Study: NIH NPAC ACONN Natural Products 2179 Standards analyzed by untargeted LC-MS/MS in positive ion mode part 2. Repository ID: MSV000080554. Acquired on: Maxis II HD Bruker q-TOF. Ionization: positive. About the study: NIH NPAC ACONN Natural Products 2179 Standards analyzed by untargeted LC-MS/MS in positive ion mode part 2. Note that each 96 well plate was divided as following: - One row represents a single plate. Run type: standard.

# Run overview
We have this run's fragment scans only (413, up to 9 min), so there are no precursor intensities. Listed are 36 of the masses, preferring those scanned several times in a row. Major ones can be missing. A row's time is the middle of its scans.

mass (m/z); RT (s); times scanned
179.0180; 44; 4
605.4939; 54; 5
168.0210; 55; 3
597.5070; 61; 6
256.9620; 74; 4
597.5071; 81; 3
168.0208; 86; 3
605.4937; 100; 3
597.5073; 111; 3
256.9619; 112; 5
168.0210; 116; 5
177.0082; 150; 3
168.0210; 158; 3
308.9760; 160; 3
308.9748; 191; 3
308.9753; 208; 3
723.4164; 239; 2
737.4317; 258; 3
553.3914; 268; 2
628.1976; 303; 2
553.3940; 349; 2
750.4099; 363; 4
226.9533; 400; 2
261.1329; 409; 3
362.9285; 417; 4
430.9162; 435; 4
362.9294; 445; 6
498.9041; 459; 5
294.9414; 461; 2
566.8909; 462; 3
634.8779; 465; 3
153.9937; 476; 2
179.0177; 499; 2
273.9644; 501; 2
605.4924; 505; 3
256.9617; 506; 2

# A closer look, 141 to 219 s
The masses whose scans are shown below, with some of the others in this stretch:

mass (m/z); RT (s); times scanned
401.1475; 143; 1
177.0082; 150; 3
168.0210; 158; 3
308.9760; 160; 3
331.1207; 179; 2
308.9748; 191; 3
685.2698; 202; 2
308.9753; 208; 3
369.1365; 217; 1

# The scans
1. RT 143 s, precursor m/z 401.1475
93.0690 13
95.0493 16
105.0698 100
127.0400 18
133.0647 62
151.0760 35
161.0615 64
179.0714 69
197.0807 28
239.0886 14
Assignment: Composition C18H25O10+; not identified further. Class: Prenol lipids.

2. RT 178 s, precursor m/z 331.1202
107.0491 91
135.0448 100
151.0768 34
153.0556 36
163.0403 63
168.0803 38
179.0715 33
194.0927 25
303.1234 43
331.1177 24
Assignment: Likely formula C18H18O6 ([M+H]+, ion C18H19O6+).
Ranked candidates for C18H18O6 [M+H]+:
  0.14 COc1cc(C2COc3cc(O)ccc3C2=O)cc(OC)c1OC (in silico)
  0.04 3'-o-methylviolanone, COc1ccc(C2COc3cc(O)ccc3C2=O)c(OC)c1OC
  0.03 COc1cc(OC)c(C2COc3cc(O)ccc3C2=O)cc1OC
  0.79 other

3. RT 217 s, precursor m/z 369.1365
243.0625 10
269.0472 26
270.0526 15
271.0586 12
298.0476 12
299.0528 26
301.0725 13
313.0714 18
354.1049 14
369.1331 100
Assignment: Likely formula C21H20O6 ([M+H]+, ion C21H21O6+).
Ranked candidates for C21H20O6 [M+H]+:
  0.27 COc1c(-c2ccc(O)c(CC=C(C)C)c2)oc2cc(O)cc(O)c2c1=O
  0.73 other

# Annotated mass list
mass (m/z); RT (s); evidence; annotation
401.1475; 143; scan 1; C18H25O10+
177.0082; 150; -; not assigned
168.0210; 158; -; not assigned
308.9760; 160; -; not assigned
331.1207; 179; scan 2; probably C18H18O6 [M+H]+
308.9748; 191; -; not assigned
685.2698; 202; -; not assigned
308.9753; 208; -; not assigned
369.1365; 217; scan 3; probably C21H20O6 [M+H]+